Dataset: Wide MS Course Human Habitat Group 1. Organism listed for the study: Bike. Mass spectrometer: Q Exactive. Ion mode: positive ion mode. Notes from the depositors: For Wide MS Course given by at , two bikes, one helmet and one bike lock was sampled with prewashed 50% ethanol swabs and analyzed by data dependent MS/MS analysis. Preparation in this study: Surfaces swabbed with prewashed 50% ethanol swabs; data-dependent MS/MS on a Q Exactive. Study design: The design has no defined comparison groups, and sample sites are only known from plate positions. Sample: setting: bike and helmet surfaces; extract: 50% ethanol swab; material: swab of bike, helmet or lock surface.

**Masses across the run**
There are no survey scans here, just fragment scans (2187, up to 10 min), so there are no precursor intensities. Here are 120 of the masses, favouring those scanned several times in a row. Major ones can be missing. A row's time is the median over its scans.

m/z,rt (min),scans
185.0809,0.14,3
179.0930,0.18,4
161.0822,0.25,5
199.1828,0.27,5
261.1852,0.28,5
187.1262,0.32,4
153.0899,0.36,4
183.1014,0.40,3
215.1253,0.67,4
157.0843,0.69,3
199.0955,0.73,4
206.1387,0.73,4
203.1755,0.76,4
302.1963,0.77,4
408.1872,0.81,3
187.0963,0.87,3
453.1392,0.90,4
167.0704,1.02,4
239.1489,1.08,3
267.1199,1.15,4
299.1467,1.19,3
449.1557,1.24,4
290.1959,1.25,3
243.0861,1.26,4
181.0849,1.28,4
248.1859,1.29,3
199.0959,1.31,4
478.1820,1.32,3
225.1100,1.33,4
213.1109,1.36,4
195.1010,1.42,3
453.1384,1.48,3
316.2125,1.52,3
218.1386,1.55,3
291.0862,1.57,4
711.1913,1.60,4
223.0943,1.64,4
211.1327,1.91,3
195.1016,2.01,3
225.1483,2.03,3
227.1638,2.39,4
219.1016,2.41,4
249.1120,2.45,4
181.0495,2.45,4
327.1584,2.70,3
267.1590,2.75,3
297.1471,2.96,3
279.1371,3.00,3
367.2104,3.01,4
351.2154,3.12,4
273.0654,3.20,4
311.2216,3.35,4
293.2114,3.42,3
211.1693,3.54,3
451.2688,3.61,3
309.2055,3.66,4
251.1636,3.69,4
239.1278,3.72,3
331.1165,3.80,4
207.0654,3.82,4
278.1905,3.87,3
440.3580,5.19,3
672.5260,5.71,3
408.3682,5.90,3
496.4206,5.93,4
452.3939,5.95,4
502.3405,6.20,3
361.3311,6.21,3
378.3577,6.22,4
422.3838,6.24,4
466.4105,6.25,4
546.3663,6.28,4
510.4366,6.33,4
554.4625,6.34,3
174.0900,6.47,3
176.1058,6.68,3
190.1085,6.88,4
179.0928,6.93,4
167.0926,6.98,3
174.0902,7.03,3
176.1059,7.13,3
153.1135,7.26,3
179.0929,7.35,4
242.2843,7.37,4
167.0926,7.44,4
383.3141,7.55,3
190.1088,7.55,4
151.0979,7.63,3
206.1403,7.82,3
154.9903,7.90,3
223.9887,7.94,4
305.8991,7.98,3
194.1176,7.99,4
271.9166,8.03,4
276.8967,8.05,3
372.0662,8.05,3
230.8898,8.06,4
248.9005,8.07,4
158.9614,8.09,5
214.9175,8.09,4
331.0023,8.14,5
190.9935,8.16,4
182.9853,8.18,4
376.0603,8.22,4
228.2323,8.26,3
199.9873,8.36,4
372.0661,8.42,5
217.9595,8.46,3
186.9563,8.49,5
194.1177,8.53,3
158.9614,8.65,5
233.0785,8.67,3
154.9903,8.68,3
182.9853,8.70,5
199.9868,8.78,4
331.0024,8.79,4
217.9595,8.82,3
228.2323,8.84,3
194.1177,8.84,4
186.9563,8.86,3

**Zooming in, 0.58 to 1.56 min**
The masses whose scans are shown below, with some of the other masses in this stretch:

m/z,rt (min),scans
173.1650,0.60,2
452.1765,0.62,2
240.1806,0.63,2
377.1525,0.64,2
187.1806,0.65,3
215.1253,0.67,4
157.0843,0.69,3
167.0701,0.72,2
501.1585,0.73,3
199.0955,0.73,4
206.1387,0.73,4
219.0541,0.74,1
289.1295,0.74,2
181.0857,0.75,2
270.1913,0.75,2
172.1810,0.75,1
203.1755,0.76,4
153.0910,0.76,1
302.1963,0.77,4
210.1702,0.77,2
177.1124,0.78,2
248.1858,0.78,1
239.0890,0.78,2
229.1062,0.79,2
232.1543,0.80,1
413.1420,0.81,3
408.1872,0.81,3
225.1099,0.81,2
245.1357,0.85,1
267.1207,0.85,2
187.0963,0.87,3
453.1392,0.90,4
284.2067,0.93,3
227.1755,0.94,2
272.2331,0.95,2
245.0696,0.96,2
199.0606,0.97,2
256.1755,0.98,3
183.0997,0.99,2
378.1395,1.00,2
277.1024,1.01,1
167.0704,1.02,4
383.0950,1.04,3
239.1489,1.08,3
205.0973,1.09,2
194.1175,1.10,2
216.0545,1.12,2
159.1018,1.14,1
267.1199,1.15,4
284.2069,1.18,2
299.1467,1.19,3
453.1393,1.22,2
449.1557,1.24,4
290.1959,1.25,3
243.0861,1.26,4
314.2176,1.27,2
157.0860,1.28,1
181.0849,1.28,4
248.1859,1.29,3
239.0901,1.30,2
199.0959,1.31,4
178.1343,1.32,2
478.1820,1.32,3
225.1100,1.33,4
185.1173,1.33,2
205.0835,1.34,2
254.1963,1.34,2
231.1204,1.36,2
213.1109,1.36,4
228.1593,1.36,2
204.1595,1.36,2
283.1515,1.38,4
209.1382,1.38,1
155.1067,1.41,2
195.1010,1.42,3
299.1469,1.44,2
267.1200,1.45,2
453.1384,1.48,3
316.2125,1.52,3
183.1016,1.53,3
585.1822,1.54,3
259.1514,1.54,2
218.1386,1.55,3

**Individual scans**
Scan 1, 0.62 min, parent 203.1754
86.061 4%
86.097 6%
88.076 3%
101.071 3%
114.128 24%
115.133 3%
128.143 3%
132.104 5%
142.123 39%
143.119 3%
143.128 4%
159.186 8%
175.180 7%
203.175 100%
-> Tentative composition C10H23N2O2+. (p = 0.65).
Assigned peaks:
- 86.061: C4H8NO+
- 86.097: C5H12N+
- 88.076: C4H10NO+
- 101.071: C4H9N2O+
- 114.128: C7H16N+
- 128.143: C8H18N+
- 142.123: C8H16NO+
- 159.186: C9H23N2+
- 175.180: C9H23N2O+
- 203.175: precursor

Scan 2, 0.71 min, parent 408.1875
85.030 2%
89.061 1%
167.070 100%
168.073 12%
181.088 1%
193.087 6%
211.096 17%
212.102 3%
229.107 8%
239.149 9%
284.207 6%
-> [M+NH4]+ of C17H26O10; a weak lead is COc1cc(CC(O)CO)cc(OC)c1OC1OC(CO)C(O)C(O)C1O or something close to it. (p = 0.53).
Assigned peaks:
- 167.070: C9H11O3+
- 193.087: C11H13O3+
- 211.096: C11H15O4+
- 229.107: C11H17O5+
- 239.149: C10H23O6+

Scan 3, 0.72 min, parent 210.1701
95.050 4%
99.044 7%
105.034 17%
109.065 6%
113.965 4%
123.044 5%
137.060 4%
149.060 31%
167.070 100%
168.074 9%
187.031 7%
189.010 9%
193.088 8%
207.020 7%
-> Unknown.

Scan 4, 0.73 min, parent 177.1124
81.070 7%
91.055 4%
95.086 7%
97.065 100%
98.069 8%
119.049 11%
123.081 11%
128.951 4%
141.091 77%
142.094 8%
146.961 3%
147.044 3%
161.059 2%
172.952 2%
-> C8H17O4+; most likely C8H16O4 as [M+H]+. No structure assigned. (p = 0.97).
Ranked candidates for C8H16O4 [M+H]+:
- CC(O)C1(O)CCC(O)OC1C (in silico) (18%)
- 2,3-Dihydropyrenophorolic acid, CC(O)CCC(O)CCC(=O)O (4%)
- other (78%)
Assigned peaks:
- 81.070: C6H9+
- 95.086: C7H11+
- 97.065: C6H9O+
- 123.081: C8H11O+
- 141.091: C8H13O2+

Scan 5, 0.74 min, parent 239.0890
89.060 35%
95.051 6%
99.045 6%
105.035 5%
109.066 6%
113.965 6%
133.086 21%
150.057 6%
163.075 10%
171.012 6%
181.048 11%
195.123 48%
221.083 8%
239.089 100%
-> Ion formula C10H16NaO5+; adduct and structure open. This scan alone may not settle the call.

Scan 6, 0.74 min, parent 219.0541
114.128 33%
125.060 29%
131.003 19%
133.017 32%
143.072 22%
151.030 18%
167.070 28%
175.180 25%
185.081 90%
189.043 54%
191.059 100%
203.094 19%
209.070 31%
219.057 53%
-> Reads as iron adduct ion (FeC5H15N4O2+). This scan alone may not settle the call. (p = 0.87)

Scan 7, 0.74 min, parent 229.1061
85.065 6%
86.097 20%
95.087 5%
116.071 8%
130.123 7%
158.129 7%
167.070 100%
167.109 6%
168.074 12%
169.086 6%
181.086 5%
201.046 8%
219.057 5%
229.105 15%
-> Low-mass fragments fit 169.086 C9H13O3+, 86.097 C5H12N+, 85.065 C5H9O+.

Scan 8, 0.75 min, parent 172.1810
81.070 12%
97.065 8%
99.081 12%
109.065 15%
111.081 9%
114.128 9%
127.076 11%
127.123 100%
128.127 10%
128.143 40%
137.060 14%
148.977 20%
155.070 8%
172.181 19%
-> Tentative composition C9H22N3+. (p = 0.79).
Assigned peaks:
- 81.070: C6H9+
- 114.128: C7H16N+
- 127.123: C7H15N2+
- 128.143: C8H18N+
- 172.181: precursor

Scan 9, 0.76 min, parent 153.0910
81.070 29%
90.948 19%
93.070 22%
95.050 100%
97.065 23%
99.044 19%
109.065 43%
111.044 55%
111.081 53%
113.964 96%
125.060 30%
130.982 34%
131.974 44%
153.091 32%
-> Ion formula C9H13O2+; adduct and structure open. (p = 1.00).
Assigned peaks:
- 81.070: C6H9+
- 93.070: C7H9+
- 95.050: C6H7O+
- 97.065: C6H9O+
- 99.044: C5H7O2+
- 109.065: C7H9O+
- 111.044: C6H7O2+
- 111.081: C7H11O+
- 125.060: C7H9O2+
- 153.091: precursor

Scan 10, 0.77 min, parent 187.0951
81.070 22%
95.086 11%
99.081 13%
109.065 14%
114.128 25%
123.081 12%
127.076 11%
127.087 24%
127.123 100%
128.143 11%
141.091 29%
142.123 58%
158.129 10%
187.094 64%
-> Low-mass fragments fit 141.091 C8H13O2+, 127.087 C6H11N2O+, 127.076 C7H11O2+, 123.081 C8H11O+, 109.065 C7H9O+, 99.081 C6H11O+, 95.086 C7H11+, 81.070 C6H9+.

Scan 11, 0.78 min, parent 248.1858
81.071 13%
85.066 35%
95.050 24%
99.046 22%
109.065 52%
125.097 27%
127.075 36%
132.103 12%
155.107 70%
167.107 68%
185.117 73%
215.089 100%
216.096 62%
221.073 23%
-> Tentative composition C12H26NO4+. This scan alone may not settle the call.

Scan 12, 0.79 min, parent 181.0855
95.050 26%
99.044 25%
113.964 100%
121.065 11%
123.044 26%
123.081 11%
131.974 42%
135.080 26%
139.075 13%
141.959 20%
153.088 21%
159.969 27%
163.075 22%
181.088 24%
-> Tentative composition C10H13O3+.

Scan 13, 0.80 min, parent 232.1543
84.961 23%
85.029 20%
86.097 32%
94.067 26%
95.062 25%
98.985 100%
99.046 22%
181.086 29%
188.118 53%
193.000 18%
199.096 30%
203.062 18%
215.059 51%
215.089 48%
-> Ion formula C11H22NO4+; adduct and structure open. This scan alone may not settle the call. Some main peaks are unassigned, so the spectrum may be mixed.

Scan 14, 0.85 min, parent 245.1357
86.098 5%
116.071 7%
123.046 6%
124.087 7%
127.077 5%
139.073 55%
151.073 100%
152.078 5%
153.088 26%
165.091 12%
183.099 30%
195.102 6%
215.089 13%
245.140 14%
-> Tentative composition C8H17N6O3+. (p = 0.66).
Assigned peaks:
- 116.071: C5H10NO2+
- 124.087: C6H10N3+
- 183.099: C6H11N6O+
- 215.089: C6H11N6O3+

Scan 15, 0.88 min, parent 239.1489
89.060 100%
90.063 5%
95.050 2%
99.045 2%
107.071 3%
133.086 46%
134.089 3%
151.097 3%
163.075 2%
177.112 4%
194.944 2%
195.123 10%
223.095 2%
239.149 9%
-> Ion formula C10H23O6+; adduct and structure open. May be an in-source fragment. (p = 1.00).
Assigned peaks:
- 89.060: C4H9O2+
- 133.086: C6H13O3+
- 177.112: C8H17O4+
- 195.123: C8H19O5+
- 239.149: precursor

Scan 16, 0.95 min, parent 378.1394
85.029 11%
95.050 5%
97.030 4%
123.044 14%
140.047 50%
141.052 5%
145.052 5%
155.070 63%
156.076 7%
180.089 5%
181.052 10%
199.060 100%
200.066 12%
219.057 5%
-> [M+NH4]+ of C15H20O10: Glucosyringic acid, COc1cc(C(=O)O)cc(OC)c1OC1OC(CO)C(O)C(O)C1O, or an isomer much like it. (p = 0.94).
Ranked candidates for C15H20O10 [M+NH4]+:
- Glucosyringic acid, COc1cc(C(=O)O)cc(OC)c1OC1OC(CO)C(O)C(O)C1O (40%)
- Benzoic acid + 1O, 2MeO, O-Hex, COc1cc(C(=O)OC2OC(CO)C(O)C(O)C2O)cc(OC)c1O (12%)
- other (48%)
Assigned peaks:
- 85.029: C4H5O2+
- 95.050: C6H7O+
- 123.044: C7H7O2+
- 140.047: C7H8O3+•
- 155.070: C8H11O3+
- 181.052: C12H7NO+•
- 199.060: C9H11O5+

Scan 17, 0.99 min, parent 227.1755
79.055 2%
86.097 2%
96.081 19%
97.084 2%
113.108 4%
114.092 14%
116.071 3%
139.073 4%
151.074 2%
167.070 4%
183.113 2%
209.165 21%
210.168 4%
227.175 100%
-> Ion formula C12H23N2O2+; adduct and structure open. (p = 0.99).
Assigned peaks:
- 79.055: C6H7+
- 86.097: C5H12N+
- 96.081: C6H10N+
- 113.108: C6H13N2+
- 114.092: C6H12NO+
- 116.071: C5H10NO2+
- 183.113: C9H15N2O2+
- 209.165: C12H21N2O+
- 227.175: precursor

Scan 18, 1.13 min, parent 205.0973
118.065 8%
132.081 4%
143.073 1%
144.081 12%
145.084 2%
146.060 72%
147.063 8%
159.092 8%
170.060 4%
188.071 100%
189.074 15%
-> Level 2: Tryptophan | C11H12N2O2 | [M+H]+ | NC(Cc1c[nH]c2ccccc12)C(=O)O Ambiguous: O=C(O)CNCc1c[nH]c2ccccc12 fits too.
Assigned peaks:
- 118.065: C8H8N+
- 132.081: C9H10N+
- 144.081: C10H10N+
- 146.060: C9H8NO+
- 159.092: C10H11N2+
- 170.060: C11H8NO+
- 188.071: C11H10NO2+

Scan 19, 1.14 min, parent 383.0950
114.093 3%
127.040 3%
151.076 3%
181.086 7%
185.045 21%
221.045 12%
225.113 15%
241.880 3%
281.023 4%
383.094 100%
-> Comes out with scan 16, and together they fit one molecule, C15H20O10, as [M+NH4]+ there and [M+Na]+ here. So this ion is probably C15H20NaO10+.
Ranked candidates for C15H20O10 [M+Na]+:
- Glucosyringic acid, COc1cc(C(=O)O)cc(OC)c1OC1OC(CO)C(O)C(O)C1O (5%)
- Benzoic acid + 1O, 2MeO, O-Hex, COc1cc(C(=O)OC2OC(CO)C(O)C(O)C2O)cc(OC)c1O (5%)
- other (90%)
Assigned peaks:
- 151.076: C9H11O2+
- 181.086: C10H13O3+
- 185.045: C8H9O5+
- 221.045: C11H9O5+
- 225.113: C12H17O4+
- 383.094: precursor

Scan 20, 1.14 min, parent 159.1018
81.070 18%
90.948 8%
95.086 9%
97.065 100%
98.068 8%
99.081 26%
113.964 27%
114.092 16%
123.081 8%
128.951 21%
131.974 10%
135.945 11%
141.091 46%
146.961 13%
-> C8H15O3+; most likely C8H14O3 as [M+H]+. No structure assigned. (p = 0.98).
Assigned peaks:
- 81.070: C6H9+
- 95.086: C7H11+
- 97.065: C6H9O+
- 99.081: C6H11O+
- 123.081: C8H11O+
- 141.091: C8H13O2+

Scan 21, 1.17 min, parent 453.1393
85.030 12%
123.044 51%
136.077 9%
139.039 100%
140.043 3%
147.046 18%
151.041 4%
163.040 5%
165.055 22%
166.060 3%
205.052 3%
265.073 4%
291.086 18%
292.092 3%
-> C21H25O11+; most likely C21H24O11 as [M+H]+. No structure assigned. (p = 0.98).
Ranked candidates for C21H24O11 [M+H]+:
- Catechin 7-O-glucopyranoside, OCC1OC(Oc2cc(O)c3c(c2)OC(c2ccc(O)c(O)c2)C(O)C3)C(O)C(O)C1O (50%)
- Catechin-5-O-glucoside, OCC1OC(Oc2cc(O)cc3c2CC(O)C(c2ccc(O)c(O)c2)O3)C(O)C(O)C1O (17%)
- Catechin 4'-O-glucopyranoside, OCC1OC(Oc2ccc(C3Oc4cc(O)cc(O)c4CC3O)cc2O)C(O)C(O)C1O (7%)
- Catechin 3'-glucoside, OCC1OC(Oc2cc(C3Oc4cc(O)cc(O)c4CC3O)ccc2O)C(O)C(O)C1O (5%)
- other (21%)
Assigned peaks:
- 123.044: C7H7O2+
- 139.039: C7H7O3+
- 165.055: C9H9O3+
- 291.086: C15H15O6+

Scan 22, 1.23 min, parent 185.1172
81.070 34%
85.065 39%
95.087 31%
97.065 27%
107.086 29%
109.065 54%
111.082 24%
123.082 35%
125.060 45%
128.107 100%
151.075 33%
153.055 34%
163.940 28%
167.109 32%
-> Ion formula C10H17O3+; adduct and structure open. This scan alone may not settle the call.

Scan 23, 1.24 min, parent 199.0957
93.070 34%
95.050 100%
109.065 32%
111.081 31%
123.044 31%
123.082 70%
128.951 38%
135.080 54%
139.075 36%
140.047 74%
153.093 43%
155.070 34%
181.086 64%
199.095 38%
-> C10H15O4+; most likely C10H14O4 as [M+H]+. No structure assigned. (p = 0.92).
Assigned peaks:
- 93.070: C7H9+
- 95.050: C6H7O+
- 109.065: C7H9O+
- 111.081: C7H11O+
- 123.044: C7H7O2+
- 135.080: C9H11O+
- 139.075: C8H11O2+
- 140.047: C7H8O3+•
- 155.070: C8H11O3+
- 181.086: C10H13O3+
- 199.095: precursor

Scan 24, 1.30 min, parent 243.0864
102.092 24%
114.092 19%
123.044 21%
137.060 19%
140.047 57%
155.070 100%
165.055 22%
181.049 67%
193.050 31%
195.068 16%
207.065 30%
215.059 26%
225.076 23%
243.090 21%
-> C11H15O6+; most likely C11H14O6 as [M+H]+. No structure assigned. (p = 0.97).
Ranked candidates for C11H14O6 [M+H]+:
- 2,3-dihydroxy-1-(4-hydroxy-3,5-dimethoxyphenyl)propan-1-one, COc1cc(C(=O)C(O)CO)cc(OC)c1O (48%)
- methyl 2-hydroxy-2-(4-hydroxy-3,5-dimethoxyphenyl)acetate, COC(=O)C(O)c1cc(OC)c(O)c(OC)c1 (4%)
- other (48%)
Assigned peaks:
- 123.044: C7H7O2+
- 137.060: C8H9O2+
- 140.047: C7H8O3+•
- 155.070: C8H11O3+
- 165.055: C9H9O3+
- 181.049: C9H9O4+
- 193.050: C10H9O4+
- 207.065: C11H11O4+
- 225.076: C11H13O5+

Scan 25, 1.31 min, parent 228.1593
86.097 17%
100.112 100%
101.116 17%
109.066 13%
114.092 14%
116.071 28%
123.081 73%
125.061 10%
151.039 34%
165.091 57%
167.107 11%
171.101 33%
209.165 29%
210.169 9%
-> Ion formula C12H22NO3+; adduct and structure open. (p = 0.99).
Assigned peaks:
- 86.097: C5H12N+
- 100.112: C6H14N+
- 114.092: C6H12NO+
- 116.071: C5H10NO2+
- 123.081: C8H11O+
- 165.091: C10H13O2+
- 167.107: C10H15O2+
- 171.101: C9H15O3+

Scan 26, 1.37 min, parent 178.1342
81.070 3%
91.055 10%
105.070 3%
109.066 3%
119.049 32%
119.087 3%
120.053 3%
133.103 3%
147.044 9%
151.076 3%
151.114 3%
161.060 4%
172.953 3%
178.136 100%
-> Low-mass fragments fit 105.070 C8H9+, 91.055 C7H7+, 81.070 C6H9+.

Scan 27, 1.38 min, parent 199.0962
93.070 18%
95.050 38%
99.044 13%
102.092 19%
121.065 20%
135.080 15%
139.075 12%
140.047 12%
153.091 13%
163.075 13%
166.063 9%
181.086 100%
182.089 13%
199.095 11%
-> Ion formula C10H15O4+; adduct and structure open. (p = 1.00).
Assigned peaks:
- 93.070: C7H9+
- 95.050: C6H7O+
- 99.044: C5H7O2+
- 121.065: C8H9O+
- 135.080: C9H11O+
- 139.075: C8H11O2+
- 140.047: C7H8O3+•
- 153.091: C9H13O2+
- 163.075: C10H11O2+
- 181.086: C10H13O3+
- 199.095: precursor

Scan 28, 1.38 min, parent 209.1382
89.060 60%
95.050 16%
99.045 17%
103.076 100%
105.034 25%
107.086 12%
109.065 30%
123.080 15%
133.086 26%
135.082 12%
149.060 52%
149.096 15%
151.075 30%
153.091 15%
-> Tentatively COCCOCCOCCOCCO (C9H20O5, [M+H]+). (p = 0.54).
Ranked candidates for C9H20O5 [M+H]+:
- COCCOCCOCCOCCO (54%)
- other (46%)
Assigned peaks:
- 89.060: C4H9O2+
- 95.050: C6H7O+
- 99.045: C5H7O2+
- 103.076: C5H11O2+
- 107.086: C8H11+
- 109.065: C7H9O+
- 123.080: C8H11O+
- 133.086: C6H13O3+

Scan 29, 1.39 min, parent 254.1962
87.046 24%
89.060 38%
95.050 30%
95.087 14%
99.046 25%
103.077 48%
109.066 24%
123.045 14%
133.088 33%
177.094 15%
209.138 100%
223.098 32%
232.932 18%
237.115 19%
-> Tentative composition C11H28NO5+.

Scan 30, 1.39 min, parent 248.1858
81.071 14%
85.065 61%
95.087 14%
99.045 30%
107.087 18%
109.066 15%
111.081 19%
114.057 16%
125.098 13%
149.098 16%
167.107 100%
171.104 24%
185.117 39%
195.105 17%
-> C12H26NO4+; most likely C12H22O4 as [M+NH4]+. No structure assigned. (p = 0.83).
Assigned peaks:
- 85.065: C5H9O+
- 111.081: C7H11O+
- 167.107: C10H15O2+
- 185.117: C10H17O3+

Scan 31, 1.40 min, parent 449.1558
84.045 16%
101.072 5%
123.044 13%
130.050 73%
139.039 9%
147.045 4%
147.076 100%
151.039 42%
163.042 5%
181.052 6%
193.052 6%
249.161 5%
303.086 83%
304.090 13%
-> C21H25N2O9+; most likely C21H24N2O9 as [M+H]+. No structure assigned. (p = 0.88).
Ranked candidates for C21H24N2O9 [M+H]+:
- NC(=O)CCC(NCc1c(O)cc(O)c2c1OC(c1ccc(O)c(O)c1)C(O)C2)C(=O)O (in silico) (15%)
- other (85%)
Assigned peaks:
- 84.045: C4H6NO+
- 123.044: C7H7O2+
- 130.050: C5H8NO3+
- 139.039: C7H7O3+
- 147.076: C5H11N2O3+
- 151.039: C8H7O3+
- 249.161: C14H21N2O2+
- 303.086: C16H15O6+

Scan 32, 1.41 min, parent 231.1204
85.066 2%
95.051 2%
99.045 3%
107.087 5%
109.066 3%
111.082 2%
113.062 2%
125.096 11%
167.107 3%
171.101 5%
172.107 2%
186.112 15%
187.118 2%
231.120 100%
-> Appears at about the same time as scan 28, and together they fit one molecule, C9H20O5, as [M+H]+ there and [M+Na]+ here. The ion is then C9H20NaO5+.

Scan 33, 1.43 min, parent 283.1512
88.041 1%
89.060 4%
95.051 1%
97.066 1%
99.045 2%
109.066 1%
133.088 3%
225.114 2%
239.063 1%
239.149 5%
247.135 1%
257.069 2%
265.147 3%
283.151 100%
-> Tentative composition C13H24NaO5+. This scan alone may not settle the call.

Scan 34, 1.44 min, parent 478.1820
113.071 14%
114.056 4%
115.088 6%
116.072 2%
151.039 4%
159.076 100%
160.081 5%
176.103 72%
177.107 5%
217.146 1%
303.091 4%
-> Low-mass fragments fit 159.076 C6H11N2O3+, 113.071 C5H9N2O+.

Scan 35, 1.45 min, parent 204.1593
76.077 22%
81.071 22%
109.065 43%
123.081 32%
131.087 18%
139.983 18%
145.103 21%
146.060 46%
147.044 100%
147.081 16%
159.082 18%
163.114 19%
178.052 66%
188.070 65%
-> Tentative composition C10H22NO3+. Some main peaks are unassigned, so the spectrum may be mixed.

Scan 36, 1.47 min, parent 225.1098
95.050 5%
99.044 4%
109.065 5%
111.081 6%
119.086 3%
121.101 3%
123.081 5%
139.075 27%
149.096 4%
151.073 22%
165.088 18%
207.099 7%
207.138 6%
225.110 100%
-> Tentative composition C10H18NaO4+. (p = 0.65).
Assigned peaks:
- 95.050: C6H7O+
- 99.044: C5H7O2+
- 109.065: C7H9O+
- 111.081: C7H11O+
- 119.086: C9H11+
- 121.101: C9H13+
- 123.081: C8H11O+
- 139.075: C8H11O2+
- 149.096: C10H13O+
- 151.073: C7H12NaO2+
- 165.088: C8H14NaO2+
- 207.099: C10H16NaO3+
- 225.110: precursor

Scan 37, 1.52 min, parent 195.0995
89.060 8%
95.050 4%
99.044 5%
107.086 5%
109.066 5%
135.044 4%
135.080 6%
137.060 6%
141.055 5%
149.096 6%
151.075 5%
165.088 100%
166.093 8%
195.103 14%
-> C11H15O3+; most likely C11H14O3 as [M+H]+. No structure assigned.

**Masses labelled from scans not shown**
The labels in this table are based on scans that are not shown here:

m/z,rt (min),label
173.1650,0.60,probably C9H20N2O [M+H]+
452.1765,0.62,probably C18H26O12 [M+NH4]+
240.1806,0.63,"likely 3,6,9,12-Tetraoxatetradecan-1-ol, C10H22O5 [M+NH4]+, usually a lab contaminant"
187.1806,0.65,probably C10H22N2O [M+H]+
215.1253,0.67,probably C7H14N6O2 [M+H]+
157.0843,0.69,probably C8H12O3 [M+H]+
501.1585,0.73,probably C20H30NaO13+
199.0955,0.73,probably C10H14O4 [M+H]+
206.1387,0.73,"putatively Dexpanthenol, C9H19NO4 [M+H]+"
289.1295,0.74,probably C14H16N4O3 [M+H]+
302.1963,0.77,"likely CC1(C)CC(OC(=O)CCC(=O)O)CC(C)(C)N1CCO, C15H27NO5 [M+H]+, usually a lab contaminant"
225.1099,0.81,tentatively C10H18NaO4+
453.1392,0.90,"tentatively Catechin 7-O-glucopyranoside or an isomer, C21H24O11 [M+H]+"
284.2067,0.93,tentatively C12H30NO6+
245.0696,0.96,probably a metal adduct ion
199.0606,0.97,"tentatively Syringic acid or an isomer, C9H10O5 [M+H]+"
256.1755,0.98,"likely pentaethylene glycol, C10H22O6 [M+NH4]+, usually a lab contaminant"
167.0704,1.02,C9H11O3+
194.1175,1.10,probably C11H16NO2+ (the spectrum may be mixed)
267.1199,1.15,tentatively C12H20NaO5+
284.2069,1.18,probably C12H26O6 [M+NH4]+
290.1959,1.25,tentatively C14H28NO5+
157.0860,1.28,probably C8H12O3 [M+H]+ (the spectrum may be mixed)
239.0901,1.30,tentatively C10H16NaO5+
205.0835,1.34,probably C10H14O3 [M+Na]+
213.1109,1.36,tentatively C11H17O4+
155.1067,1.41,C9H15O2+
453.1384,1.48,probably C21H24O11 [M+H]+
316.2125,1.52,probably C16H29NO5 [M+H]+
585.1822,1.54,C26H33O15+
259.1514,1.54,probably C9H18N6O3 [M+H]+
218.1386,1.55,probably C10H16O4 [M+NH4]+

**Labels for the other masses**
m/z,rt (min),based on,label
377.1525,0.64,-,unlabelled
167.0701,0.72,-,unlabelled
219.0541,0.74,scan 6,probably an iron adduct ion
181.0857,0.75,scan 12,tentatively C10H13O3+
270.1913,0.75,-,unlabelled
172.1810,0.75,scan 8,tentatively C9H22N3+
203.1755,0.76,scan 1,tentatively C10H23N2O2+
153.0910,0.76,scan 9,C9H13O2+
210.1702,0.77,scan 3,unlabelled
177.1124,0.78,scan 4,probably C8H16O4 [M+H]+
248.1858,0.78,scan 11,tentatively C12H26NO4+
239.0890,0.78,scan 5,probably C10H16NaO5+
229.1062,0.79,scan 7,unlabelled
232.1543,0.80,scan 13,probably C11H22NO4+ (the spectrum may be mixed)
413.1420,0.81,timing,probably [M+Na]+ of the molecule that gives 408.1872 (tentatively COc1cc(CC(O)CO)cc(OC)c1OC1OC(CO)C(O)C(O)C1O or an isomer)
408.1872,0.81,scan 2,"tentatively COc1cc(CC(O)CO)cc(OC)c1OC1OC(CO)C(O)C(O)C1O or an isomer, C17H26O10 [M+NH4]+"
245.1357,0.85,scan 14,tentatively C8H17N6O3+
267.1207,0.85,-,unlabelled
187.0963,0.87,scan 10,unlabelled
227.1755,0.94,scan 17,C12H23N2O2+
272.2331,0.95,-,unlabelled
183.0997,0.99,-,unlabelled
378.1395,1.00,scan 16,"Glucosyringic acid or an isomer, C15H20O10 [M+NH4]+"
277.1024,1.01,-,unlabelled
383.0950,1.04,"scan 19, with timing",probably [M+Na]+ of the molecule that gives 378.1395 (Glucosyringic acid or an isomer)
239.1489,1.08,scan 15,C10H23O6+
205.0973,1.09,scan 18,"putatively Tryptophan or an isomer, C11H12N2O2 [M+H]+"
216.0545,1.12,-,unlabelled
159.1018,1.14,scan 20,probably C8H14O3 [M+H]+
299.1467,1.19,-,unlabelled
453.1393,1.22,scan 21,probably C21H24O11 [M+H]+
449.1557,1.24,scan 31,probably C21H24N2O9 [M+H]+
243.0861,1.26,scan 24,probably C11H14O6 [M+H]+
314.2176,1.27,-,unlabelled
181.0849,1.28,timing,probably [M+H-H2O]+ of the molecule that gives 199.0959 (C10H14O4)
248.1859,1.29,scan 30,probably C12H22O4 [M+NH4]+
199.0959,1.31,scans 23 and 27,probably C10H14O4 [M+H]+
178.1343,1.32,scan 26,unlabelled
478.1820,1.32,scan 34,unlabelled
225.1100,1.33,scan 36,tentatively C10H18NaO4+
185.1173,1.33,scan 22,probably C10H17O3+
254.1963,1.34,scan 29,tentatively C11H28NO5+
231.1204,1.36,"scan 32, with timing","probably [M+Na]+ of the molecule that gives 209.1382 (tentatively COCCOCCOCCOCCO), usually a lab contaminant"
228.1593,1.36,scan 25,C12H22NO3+
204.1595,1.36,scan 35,tentatively C10H22NO3+ (the spectrum may be mixed)
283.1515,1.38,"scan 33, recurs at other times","tentatively C13H24NaO5+ (perhaps background, or a peak's tail)"
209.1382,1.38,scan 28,"tentatively COCCOCCOCCOCCO, C9H20O5 [M+H]+, usually a lab contaminant"
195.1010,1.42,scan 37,probably C11H14O3 [M+H]+
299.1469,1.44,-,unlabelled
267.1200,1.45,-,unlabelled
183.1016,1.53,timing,probably [M+H-H2O]+ of the molecule that gives 218.1386 (C10H16O4)

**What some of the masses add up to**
- At 0.81 min, 2 masses probably come from one molecule, tentatively COc1cc(CC(O)CO)cc(OC)c1OC1OC(CO)C(O)C(O)C1O or an isomer (C17H26O10): 408.1872 [M+NH4]+ and 413.1420 [M+Na]+.
- At 1.00 min, 2 masses probably come from one molecule, Glucosyringic acid or an isomer (C15H20O10): 378.1395 [M+NH4]+ and 383.0950 [M+Na]+.
- At 1.31 min, 2 masses probably come from one molecule, C10H14O4: 199.0959 [M+H]+ and 181.0849 [M+H-H2O]+.
- At 1.38 min, 2 masses probably come from one molecule, tentatively COCCOCCOCCOCCO (C9H20O5), usually a lab contaminant: 209.1382 [M+H]+ and 231.1204 [M+Na]+.
- At 1.55 min, 2 masses probably come from one molecule, C10H16O4: 218.1386 [M+NH4]+ and 183.1016 [M+H-H2O]+.